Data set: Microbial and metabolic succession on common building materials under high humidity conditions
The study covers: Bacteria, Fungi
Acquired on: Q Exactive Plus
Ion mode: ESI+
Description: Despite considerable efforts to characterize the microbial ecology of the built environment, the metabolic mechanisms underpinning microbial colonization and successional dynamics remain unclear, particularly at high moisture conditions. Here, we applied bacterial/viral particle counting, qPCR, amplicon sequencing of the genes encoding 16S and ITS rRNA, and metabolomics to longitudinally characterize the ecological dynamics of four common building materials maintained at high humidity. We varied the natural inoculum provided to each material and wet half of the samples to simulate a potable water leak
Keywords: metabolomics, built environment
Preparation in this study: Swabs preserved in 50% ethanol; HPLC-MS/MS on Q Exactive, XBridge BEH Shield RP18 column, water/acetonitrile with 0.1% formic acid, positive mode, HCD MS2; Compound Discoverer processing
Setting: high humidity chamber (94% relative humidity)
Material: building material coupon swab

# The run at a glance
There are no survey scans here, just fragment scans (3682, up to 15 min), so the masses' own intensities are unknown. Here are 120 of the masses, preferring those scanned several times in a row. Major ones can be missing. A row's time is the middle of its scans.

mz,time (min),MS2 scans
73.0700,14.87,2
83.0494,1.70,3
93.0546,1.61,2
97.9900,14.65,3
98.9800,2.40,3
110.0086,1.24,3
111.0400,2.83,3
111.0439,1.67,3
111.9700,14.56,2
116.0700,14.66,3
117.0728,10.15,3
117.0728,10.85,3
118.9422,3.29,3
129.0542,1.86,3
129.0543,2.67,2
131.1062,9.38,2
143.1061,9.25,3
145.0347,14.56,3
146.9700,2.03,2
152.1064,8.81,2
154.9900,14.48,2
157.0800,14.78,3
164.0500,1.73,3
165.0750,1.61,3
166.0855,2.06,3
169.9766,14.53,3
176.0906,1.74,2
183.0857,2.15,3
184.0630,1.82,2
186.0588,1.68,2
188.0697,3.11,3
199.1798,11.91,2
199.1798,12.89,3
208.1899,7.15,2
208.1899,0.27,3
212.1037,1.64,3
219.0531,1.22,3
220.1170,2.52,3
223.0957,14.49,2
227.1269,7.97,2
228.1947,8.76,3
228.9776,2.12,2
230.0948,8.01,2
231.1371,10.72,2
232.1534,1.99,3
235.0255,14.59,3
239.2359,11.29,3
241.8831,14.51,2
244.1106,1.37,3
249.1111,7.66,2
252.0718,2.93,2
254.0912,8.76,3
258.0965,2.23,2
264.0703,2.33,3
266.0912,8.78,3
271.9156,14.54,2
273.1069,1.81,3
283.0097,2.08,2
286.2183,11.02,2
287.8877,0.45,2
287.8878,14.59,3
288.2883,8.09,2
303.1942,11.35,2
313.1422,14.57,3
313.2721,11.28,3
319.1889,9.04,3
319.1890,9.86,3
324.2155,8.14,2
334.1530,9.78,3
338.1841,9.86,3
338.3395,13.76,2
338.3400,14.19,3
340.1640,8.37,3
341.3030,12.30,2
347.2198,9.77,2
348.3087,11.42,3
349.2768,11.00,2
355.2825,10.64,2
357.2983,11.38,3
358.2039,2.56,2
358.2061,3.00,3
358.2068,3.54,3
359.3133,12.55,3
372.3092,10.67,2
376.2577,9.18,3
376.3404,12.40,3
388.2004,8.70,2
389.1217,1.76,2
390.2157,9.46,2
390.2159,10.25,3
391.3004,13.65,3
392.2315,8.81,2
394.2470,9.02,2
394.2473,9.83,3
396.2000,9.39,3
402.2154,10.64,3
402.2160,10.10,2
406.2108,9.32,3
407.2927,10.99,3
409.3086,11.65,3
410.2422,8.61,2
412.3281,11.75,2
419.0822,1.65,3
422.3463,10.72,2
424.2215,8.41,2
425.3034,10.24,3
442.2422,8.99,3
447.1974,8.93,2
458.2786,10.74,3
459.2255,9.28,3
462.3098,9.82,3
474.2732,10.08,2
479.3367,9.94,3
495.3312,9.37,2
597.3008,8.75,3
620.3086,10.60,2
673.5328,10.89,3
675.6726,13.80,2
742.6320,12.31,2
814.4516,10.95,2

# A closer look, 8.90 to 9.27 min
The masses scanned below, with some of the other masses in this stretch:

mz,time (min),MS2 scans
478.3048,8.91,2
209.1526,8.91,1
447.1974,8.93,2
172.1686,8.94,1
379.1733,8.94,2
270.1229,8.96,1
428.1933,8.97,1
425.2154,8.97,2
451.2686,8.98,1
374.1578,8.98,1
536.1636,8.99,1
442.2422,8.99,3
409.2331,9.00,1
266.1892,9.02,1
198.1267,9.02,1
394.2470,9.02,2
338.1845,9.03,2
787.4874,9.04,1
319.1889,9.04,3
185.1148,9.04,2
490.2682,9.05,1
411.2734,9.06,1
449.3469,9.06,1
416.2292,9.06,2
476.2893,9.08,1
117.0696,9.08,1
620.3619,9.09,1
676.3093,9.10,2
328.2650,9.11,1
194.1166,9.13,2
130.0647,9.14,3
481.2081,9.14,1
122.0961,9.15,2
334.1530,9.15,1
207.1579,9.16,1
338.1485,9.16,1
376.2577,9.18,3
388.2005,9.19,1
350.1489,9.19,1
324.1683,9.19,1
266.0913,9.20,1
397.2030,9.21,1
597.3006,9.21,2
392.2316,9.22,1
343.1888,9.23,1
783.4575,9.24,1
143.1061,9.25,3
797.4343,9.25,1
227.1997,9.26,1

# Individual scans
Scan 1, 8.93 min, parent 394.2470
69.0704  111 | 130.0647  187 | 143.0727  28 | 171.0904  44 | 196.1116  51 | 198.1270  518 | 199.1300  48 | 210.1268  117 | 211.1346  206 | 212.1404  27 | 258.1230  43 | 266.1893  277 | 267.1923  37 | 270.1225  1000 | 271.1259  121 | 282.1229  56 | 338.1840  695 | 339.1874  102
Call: Likely formula C24H31N3O2 ([M+H]+, ion C24H32N3O2+).
Candidates for C24H31N3O2 [M+H]+, with the chance of each: tardioxopiperazine A, C=CC(C)(C)c1[nH]c2ccc(CC=C(C)C)cc2c1CC1N=C(O)C(C)N=C1O 24%; C=CC(C)(C)c1[nH]c2c(CC=C(C)C)cccc2c1CC1NC(=O)C(C)NC1=O 20%; CC(C)=CCC12CC3C(=O)NC(C)C(=O)N3C1(CC=C(C)C)Nc1ccccc12 5%; CC(C)=CCN1c2ccccc2C2(CC=C(C)C)CC3C(=O)NC(C)C(=O)N3C12 4%; something else 47%
Annotated peaks: m/z 69.0704 C5H9+; m/z 130.0647 C9H8N+; m/z 196.1116 C14H14N+; m/z 198.1270 C14H16N+; m/z 210.1268 C15H16N+; m/z 211.1346 C15H17N+•; m/z 258.1230 C14H16N3O2+; m/z 266.1893 C19H24N+; m/z 270.1225 C15H16N3O2+; m/z 282.1229 C16H16N3O2+

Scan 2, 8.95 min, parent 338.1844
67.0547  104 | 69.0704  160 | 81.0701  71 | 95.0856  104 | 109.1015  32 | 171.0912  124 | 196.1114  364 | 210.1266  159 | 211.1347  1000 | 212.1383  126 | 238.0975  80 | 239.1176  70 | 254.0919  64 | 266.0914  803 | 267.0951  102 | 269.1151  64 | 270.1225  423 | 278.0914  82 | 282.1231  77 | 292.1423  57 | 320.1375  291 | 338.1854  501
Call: Likely formula C20H23N3O2 ([M+H]+, ion C20H24N3O2+). This scan alone may not settle the call.
Annotated peaks: m/z 67.0547 C5H7+; m/z 69.0704 C5H9+; m/z 81.0701 C6H9+; m/z 95.0856 C7H11+; m/z 171.0912 C11H11N2+; m/z 196.1114 C14H14N+; m/z 210.1266 C15H16N+; m/z 211.1347 C15H17N+•; m/z 238.0975 C14H12N3O+; m/z 239.1176 C15H15N2O+ (loss of C5H9NO); m/z 254.0919 C14H12N3O2+ (loss of C6H12); m/z 266.0914 C15H12N3O2+ (loss of C5H12); m/z 270.1225 C15H16N3O2+ (loss of C5H8); m/z 282.1231 C16H16N3O2+ (loss of C4H8); m/z 338.1854 C20H24N3O2+ (precursor)

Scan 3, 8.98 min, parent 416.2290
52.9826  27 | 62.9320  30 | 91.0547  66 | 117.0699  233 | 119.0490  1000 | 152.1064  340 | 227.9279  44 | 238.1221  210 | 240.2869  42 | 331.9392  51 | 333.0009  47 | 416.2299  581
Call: Elutes with scan 1, and together they fit one molecule, C24H31N3O2, as [M+H]+ there and [M+Na]+ here. So this ion is probably C24H31N3NaO2+.
Annotated peaks: m/z 91.0547 C7H7+; m/z 117.0699 C9H9+; m/z 119.0490 C8H7O+; m/z 152.1064 C9H14NO+; m/z 238.1221 C16H16NO+; m/z 416.2299 C24H31N3NaO2+ (precursor)

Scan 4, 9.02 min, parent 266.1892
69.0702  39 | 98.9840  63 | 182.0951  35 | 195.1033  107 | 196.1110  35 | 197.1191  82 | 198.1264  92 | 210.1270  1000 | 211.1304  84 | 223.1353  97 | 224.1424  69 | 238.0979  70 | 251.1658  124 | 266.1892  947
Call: Likely formula C19H23N ([M+H]+, ion C19H24N+).
Annotated peaks: m/z 195.1033 C14H13N+•; m/z 210.1270 C15H16N+ (loss of C4H8); m/z 224.1424 C16H18N+ (loss of C3H6); m/z 251.1658 C18H21N+•; m/z 266.1892 C19H24N+ (precursor)

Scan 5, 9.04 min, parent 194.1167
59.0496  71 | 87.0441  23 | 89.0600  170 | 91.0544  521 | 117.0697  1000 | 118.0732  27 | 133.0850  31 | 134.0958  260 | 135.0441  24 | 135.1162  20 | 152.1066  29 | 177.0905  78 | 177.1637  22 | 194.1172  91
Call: Likely formula C11H15NO2 ([M+H]+, ion C11H16NO2+).
Candidates for C11H15NO2 [M+H]+, with the chance of each: (2-amino-3-phenylpropyl) acetate, CC(=O)OCC(N)Cc1ccccc1 (in silico) 14%; something else 86%
Annotated peaks: m/z 59.0496 C3H7O+; m/z 91.0544 C7H7+; m/z 117.0697 C9H9+ (loss of C2H7NO2); m/z 134.0958 C9H12N+ (loss of C2H4O2); m/z 177.0905 C11H13O2+ (loss of NH3); m/z 194.1172 C11H16NO2+ (precursor)

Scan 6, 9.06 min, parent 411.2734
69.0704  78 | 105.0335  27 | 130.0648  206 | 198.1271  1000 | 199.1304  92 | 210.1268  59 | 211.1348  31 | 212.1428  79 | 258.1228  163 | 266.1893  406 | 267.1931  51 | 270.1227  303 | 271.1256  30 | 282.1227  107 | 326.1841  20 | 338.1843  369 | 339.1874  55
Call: Comes out with scan 1, and together they fit one molecule, C24H31N3O2, as [M+H]+ there and [M+NH4]+ here. So this ion is probably C24H35N4O2+.
Annotated peaks: m/z 69.0704 C5H9+; m/z 130.0648 C9H8N+; m/z 198.1271 C14H16N+; m/z 210.1268 C15H16N+; m/z 212.1428 C15H18N+; m/z 258.1228 C14H16N3O2+; m/z 266.1893 C19H24N+; m/z 270.1227 C15H16N3O2+; m/z 282.1227 C16H16N3O2+

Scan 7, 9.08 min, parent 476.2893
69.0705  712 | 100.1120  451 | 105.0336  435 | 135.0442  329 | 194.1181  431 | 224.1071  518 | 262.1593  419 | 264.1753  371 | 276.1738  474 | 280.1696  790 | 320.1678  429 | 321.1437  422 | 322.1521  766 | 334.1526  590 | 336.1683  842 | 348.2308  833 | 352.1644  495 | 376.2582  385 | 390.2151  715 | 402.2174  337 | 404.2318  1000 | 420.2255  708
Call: Likely formula C29H37N3O3 ([M+H]+, ion C29H38N3O3+).
Annotated peaks: m/z 69.0705 C5H9+; m/z 100.1120 C6H14N+; m/z 105.0336 C7H5O+; m/z 135.0442 C8H7O2+; m/z 194.1181 C11H16NO2+; m/z 224.1071 C15H14NO+; m/z 262.1593 C19H20N+; m/z 264.1753 C19H22N+; m/z 276.1738 C20H22N+; m/z 280.1696 C19H22NO+; m/z 348.2308 C24H30NO+; m/z 352.1644 C20H22N3O3+; m/z 376.2582 C21H34N3O3+; m/z 402.2174 C25H28N3O2+ (loss of C4H10O); m/z 404.2318 C25H30N3O2+ (loss of C4H8O)

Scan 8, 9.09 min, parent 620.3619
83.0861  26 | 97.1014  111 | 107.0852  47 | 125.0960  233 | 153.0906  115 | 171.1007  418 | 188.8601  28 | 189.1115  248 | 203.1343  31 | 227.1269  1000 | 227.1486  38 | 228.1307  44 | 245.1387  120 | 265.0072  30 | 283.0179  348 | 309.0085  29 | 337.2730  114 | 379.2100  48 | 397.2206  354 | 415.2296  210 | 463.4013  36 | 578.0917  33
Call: The ion is C30H54NO12+.
Annotated peaks: m/z 97.1014 C7H13+; m/z 107.0852 C8H11+; m/z 125.0960 C8H13O+; m/z 153.0906 C9H13O2+; m/z 171.1007 C9H15O3+; m/z 189.1115 C9H17O4+; m/z 227.1269 C12H19O4+; m/z 245.1387 C12H21O5+; m/z 283.0179 C7H9NO11+•; m/z 337.2730 C21H37O3+; m/z 397.2206 C21H33O7+

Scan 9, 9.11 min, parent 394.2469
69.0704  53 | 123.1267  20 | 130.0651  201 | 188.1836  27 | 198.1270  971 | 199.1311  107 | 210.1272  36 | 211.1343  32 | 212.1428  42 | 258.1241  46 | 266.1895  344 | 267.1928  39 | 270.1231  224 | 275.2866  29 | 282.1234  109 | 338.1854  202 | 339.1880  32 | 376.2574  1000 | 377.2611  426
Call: Likely formula C24H31N3O2 ([M+H]+, ion C24H32N3O2+). Likely class: Carboxylic acids and derivatives.
Candidates for C24H31N3O2 [M+H]+, with the chance of each: tardioxopiperazine A, C=CC(C)(C)c1[nH]c2ccc(CC=C(C)C)cc2c1CC1N=C(O)C(C)N=C1O 24%; C=CC(C)(C)c1[nH]c2c(CC=C(C)C)cccc2c1CC1NC(=O)C(C)NC1=O 20%; CC(C)=CCC12CC3C(=O)NC(C)C(=O)N3C1(CC=C(C)C)Nc1ccccc12 5%; CC(C)=CCN1c2ccccc2C2(CC=C(C)C)CC3C(=O)NC(C)C(=O)N3C12 4%; something else 47%
Annotated peaks: m/z 69.0704 C5H9+; m/z 130.0651 C9H8N+; m/z 198.1270 C14H16N+; m/z 212.1428 C15H18N+; m/z 258.1241 C14H16N3O2+; m/z 266.1895 C19H24N+; m/z 270.1231 C15H16N3O2+; m/z 282.1234 C16H16N3O2+; m/z 338.1854 C20H24N3O2+ (loss of C4H8)

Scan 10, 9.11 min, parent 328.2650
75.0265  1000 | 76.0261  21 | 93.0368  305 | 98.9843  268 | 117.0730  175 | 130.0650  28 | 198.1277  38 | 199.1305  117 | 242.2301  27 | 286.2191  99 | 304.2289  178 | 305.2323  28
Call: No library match. Formula candidates: C19H38NOS+ 0.10.

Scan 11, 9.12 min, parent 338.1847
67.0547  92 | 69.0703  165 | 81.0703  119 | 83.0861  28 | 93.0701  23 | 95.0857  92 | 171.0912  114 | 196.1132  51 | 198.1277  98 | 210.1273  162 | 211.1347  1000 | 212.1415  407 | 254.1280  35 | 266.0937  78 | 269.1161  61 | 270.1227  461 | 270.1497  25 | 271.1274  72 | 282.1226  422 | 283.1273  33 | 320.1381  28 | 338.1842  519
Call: Likely formula C20H23N3O2 ([M+H]+, ion C20H24N3O2+).
Annotated peaks: m/z 67.0547 C5H7+; m/z 69.0703 C5H9+; m/z 81.0703 C6H9+; m/z 95.0857 C7H11+; m/z 171.0912 C11H11N2+; m/z 198.1277 C14H16N+; m/z 210.1273 C15H16N+; m/z 211.1347 C15H17N+•; m/z 270.1227 C15H16N3O2+ (loss of C5H8); m/z 282.1226 C16H16N3O2+ (loss of C4H8); m/z 338.1842 C20H24N3O2+ (precursor)

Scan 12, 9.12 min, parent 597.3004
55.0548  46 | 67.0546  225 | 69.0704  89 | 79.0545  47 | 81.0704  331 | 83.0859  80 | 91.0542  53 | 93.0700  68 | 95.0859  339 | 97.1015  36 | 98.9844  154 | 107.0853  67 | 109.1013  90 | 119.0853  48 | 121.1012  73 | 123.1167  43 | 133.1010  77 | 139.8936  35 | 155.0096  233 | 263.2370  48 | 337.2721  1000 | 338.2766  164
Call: The ion is C27H50O12P+.
Annotated peaks: m/z 55.0548 C4H7+; m/z 67.0546 C5H7+; m/z 69.0704 C5H9+; m/z 79.0545 C6H7+; m/z 81.0704 C6H9+; m/z 83.0859 C6H11+; m/z 91.0542 C7H7+; m/z 93.0700 C7H9+; m/z 95.0859 C7H11+; m/z 98.9844 H4O4P+; m/z 107.0853 C8H11+; m/z 109.1013 C8H13+; m/z 119.0853 C9H11+; m/z 121.1012 C9H13+; m/z 123.1167 C9H15+; m/z 133.1010 C10H13+; m/z 155.0096 C3H8O5P+; m/z 263.2370 C18H31O+

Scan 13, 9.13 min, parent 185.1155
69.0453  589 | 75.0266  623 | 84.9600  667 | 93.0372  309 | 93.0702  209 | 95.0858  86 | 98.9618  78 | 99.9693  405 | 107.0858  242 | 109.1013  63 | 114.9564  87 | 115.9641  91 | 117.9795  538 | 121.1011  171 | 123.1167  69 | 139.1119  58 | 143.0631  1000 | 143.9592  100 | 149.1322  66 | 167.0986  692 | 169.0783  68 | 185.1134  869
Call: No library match. No formula scored well. Precursor loses CH2O2 + H2O to 121.1011. Fragments with one fitting formula: 139.1119 C9H15O+, 123.1167 C9H15+, 121.1011 C9H13+, 109.1013 C8H13+, 95.0858 C7H11+, 93.0702 C7H9+.

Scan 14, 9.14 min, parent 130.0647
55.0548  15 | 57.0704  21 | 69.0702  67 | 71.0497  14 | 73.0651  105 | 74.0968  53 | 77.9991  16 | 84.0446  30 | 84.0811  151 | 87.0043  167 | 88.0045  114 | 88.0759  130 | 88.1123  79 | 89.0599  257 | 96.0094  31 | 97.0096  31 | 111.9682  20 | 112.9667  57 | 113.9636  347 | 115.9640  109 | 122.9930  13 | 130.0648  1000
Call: Ion formula probably C9H8N+. This spectrum alone may not be enough to confirm it.

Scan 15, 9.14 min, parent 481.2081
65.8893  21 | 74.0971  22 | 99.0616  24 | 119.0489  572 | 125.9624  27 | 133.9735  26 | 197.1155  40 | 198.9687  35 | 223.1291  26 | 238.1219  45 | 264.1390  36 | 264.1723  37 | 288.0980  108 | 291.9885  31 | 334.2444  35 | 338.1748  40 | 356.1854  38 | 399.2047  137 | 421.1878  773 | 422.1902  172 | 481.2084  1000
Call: Likely formula C28H30N2O4 ([M+Na]+, ion C28H30N2NaO4+). This ion alone may not settle the call.
Annotated peaks: m/z 119.0489 C8H7O+; m/z 197.1155 C9H18NaO3+; m/z 238.1219 C16H16NO+; m/z 264.1390 C18H18NO+; m/z 264.1723 C17H23NNa+; m/z 338.1748 C21H24NO3+; m/z 356.1854 C21H26NO4+; m/z 399.2047 C24H28N2NaO2+ (loss of C4H2O2); m/z 421.1878 C26H26N2NaO2+ (loss of C2H4O2); m/z 481.2084 C28H30N2NaO4+ (precursor)

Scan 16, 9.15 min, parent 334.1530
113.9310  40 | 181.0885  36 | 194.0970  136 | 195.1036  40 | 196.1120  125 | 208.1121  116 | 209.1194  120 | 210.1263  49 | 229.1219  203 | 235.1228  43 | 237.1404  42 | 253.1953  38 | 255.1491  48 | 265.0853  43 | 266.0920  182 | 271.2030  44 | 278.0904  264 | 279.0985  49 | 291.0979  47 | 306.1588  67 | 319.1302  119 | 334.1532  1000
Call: Reads as calcium adduct ion (CaC14H27N2O3Na+).

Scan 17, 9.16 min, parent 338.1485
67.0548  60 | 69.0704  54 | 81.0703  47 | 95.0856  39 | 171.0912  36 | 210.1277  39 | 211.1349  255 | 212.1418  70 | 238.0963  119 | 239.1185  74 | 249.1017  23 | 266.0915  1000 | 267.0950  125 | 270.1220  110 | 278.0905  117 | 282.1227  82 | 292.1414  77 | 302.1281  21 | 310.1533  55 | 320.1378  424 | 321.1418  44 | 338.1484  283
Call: Likely formula C19H19N3O3 ([M+H]+, ion C19H20N3O3+).
Annotated peaks: m/z 67.0548 C5H7+; m/z 69.0704 C5H9+; m/z 81.0703 C6H9+; m/z 211.1349 C15H17N+•; m/z 239.1185 C15H15N2O+ (loss of C4H5NO2); m/z 266.0915 C15H12N3O2+ (loss of C4H8O); m/z 282.1227 C16H16N3O2+ (loss of C3H4O); m/z 338.1484 C19H20N3O3+ (precursor)

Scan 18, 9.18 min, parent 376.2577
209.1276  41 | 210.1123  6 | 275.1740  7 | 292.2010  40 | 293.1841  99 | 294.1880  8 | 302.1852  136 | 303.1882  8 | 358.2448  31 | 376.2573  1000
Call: [M+H]+ of C21H33N3O3, probably CC(C)(C)C(=O)Nc1cc(NC(=O)C(C)(C)C)cc(NC(=O)C(C)(C)C)c1.
Candidates for C21H33N3O3 [M+H]+, with the chance of each: CC(C)(C)C(=O)Nc1cc(NC(=O)C(C)(C)C)cc(NC(=O)C(C)(C)C)c1 76%; something else 24%
Annotated peaks: m/z 209.1276 C11H17N2O2+; m/z 210.1123 C11H16NO3+; m/z 292.2010 C16H26N3O2+ (*Nc1cc(NC(=O)C(C)(C)C)cc(NC(=O)C(C)(C)C)c1); m/z 302.1852 C17H24N3O2+ (loss of C4H10O); m/z 376.2573 C21H34N3O3+ (precursor)

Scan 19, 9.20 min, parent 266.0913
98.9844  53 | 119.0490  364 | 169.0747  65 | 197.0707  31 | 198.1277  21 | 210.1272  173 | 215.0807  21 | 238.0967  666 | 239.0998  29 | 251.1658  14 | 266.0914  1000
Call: Likely formula C15H11N3O2 ([M+H]+, ion C15H12N3O2+).
Candidates for C15H11N3O2 [M+H]+, with the chance of each: Cc1cc(=O)c2c(ccc3[nH]c(-c4ccco4)nc32)[nH]1 41%; C=c1[nH]c(=O)c2cc3c4c([nH]c3cn2c1=O)=CC=CC4 (in silico) 4%; something else 55%
Annotated peaks: m/z 119.0490 C8H7O+; m/z 197.0707 C12H9N2O+ (loss of C3H3NO); m/z 238.0967 C14H12N3O+ (loss of CO); m/z 266.0914 C15H12N3O2+ (precursor)

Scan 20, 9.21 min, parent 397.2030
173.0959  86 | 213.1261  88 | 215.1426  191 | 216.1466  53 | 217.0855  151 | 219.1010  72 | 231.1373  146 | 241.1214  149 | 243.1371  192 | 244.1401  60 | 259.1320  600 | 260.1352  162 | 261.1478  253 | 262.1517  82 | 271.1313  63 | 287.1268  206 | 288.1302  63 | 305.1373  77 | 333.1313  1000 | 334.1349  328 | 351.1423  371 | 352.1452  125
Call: Likely formula C20H26O7 ([M+NH4]+, ion C20H30NO7+). The selected precursor is its M+1 isotope peak.

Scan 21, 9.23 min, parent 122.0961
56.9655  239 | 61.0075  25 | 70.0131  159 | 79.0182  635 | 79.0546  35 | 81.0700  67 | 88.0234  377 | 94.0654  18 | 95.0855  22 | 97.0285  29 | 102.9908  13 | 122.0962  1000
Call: The ion is C8H12N+. This scan alone may not settle the call. Some main peaks are unassigned, so the spectrum may be mixed.

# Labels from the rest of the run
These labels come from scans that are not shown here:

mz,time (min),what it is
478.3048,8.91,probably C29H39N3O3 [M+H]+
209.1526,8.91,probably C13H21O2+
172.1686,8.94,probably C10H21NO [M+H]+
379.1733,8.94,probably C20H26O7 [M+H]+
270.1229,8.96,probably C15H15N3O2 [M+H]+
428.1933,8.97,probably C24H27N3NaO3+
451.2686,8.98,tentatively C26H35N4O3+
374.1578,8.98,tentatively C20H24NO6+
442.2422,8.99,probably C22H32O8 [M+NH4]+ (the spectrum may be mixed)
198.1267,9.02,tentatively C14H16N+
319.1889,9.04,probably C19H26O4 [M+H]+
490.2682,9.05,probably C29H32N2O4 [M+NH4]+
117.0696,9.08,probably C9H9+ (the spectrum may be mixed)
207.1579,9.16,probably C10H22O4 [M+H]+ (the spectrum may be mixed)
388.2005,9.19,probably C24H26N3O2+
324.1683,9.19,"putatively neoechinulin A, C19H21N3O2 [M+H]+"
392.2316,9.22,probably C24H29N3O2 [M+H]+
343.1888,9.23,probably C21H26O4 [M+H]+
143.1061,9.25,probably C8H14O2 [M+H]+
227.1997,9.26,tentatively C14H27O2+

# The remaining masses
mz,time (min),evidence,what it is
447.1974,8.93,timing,probably [M+Na]+ of the molecule that gives 442.2422 (C22H32O8)
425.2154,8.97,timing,probably [M+H]+ of the molecule that gives 442.2422 (C22H32O8)
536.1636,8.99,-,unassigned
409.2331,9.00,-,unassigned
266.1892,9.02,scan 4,probably C19H23N [M+H]+
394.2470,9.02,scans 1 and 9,probably C24H31N3O2 [M+H]+
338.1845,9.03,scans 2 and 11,probably C20H23N3O2 [M+H]+
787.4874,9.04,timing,probably [2M+H]+ of the molecule that gives 394.2470 (C24H31N3O2)
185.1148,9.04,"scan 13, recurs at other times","unassigned (perhaps background, or a peak's tail)"
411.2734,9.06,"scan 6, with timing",probably [M+NH4]+ of the molecule that gives 394.2470 (C24H31N3O2)
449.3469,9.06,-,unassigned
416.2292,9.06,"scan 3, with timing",probably [M+Na]+ of the molecule that gives 394.2470 (C24H31N3O2)
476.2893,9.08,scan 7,probably C29H37N3O3 [M+H]+
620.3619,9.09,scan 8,C30H54NO12+
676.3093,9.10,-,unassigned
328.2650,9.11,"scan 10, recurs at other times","unassigned (perhaps background, or a peak's tail)"
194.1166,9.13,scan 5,probably C11H15NO2 [M+H]+
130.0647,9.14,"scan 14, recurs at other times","tentatively C9H8N+ (perhaps background, or a peak's tail)"
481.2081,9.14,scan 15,probably C28H30N2O4 [M+Na]+
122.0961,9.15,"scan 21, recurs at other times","probably C8H12N+ (the spectrum may be mixed) (perhaps background, or a peak's tail)"
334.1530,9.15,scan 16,probably a calcium adduct ion
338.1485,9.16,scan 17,probably C19H19N3O3 [M+H]+
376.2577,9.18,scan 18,"likely CC(C)(C)C(=O)Nc1cc(NC(=O)C(C)(C)C)cc(NC(=O)C(C)(C)C)c1, C21H33N3O3 [M+H]+, usually a lab contaminant"
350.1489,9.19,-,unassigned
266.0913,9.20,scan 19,probably C15H11N3O2 [M+H]+
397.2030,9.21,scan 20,perhaps an isotope peak of C20H30NO7+
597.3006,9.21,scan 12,C27H50O12P+
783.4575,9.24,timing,probably [2M+H]+ of the molecule that gives 392.2316 (C24H29N3O2)
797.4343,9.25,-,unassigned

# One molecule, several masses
- At 8.99 min, 3 masses probably come from one molecule, C22H32O8: 442.2422 [M+NH4]+, 425.2154 [M+H]+ and 447.1974 [M+Na]+.
- At 9.02 min, 4 masses probably come from one molecule, C24H31N3O2: 394.2470 [M+H]+, 416.2292 [M+Na]+, 411.2734 [M+NH4]+ and 787.4874 [2M+H]+.
- At 9.22 min, 2 masses probably come from one molecule, C24H29N3O2: 392.2316 [M+H]+ and 783.4575 [2M+H]+.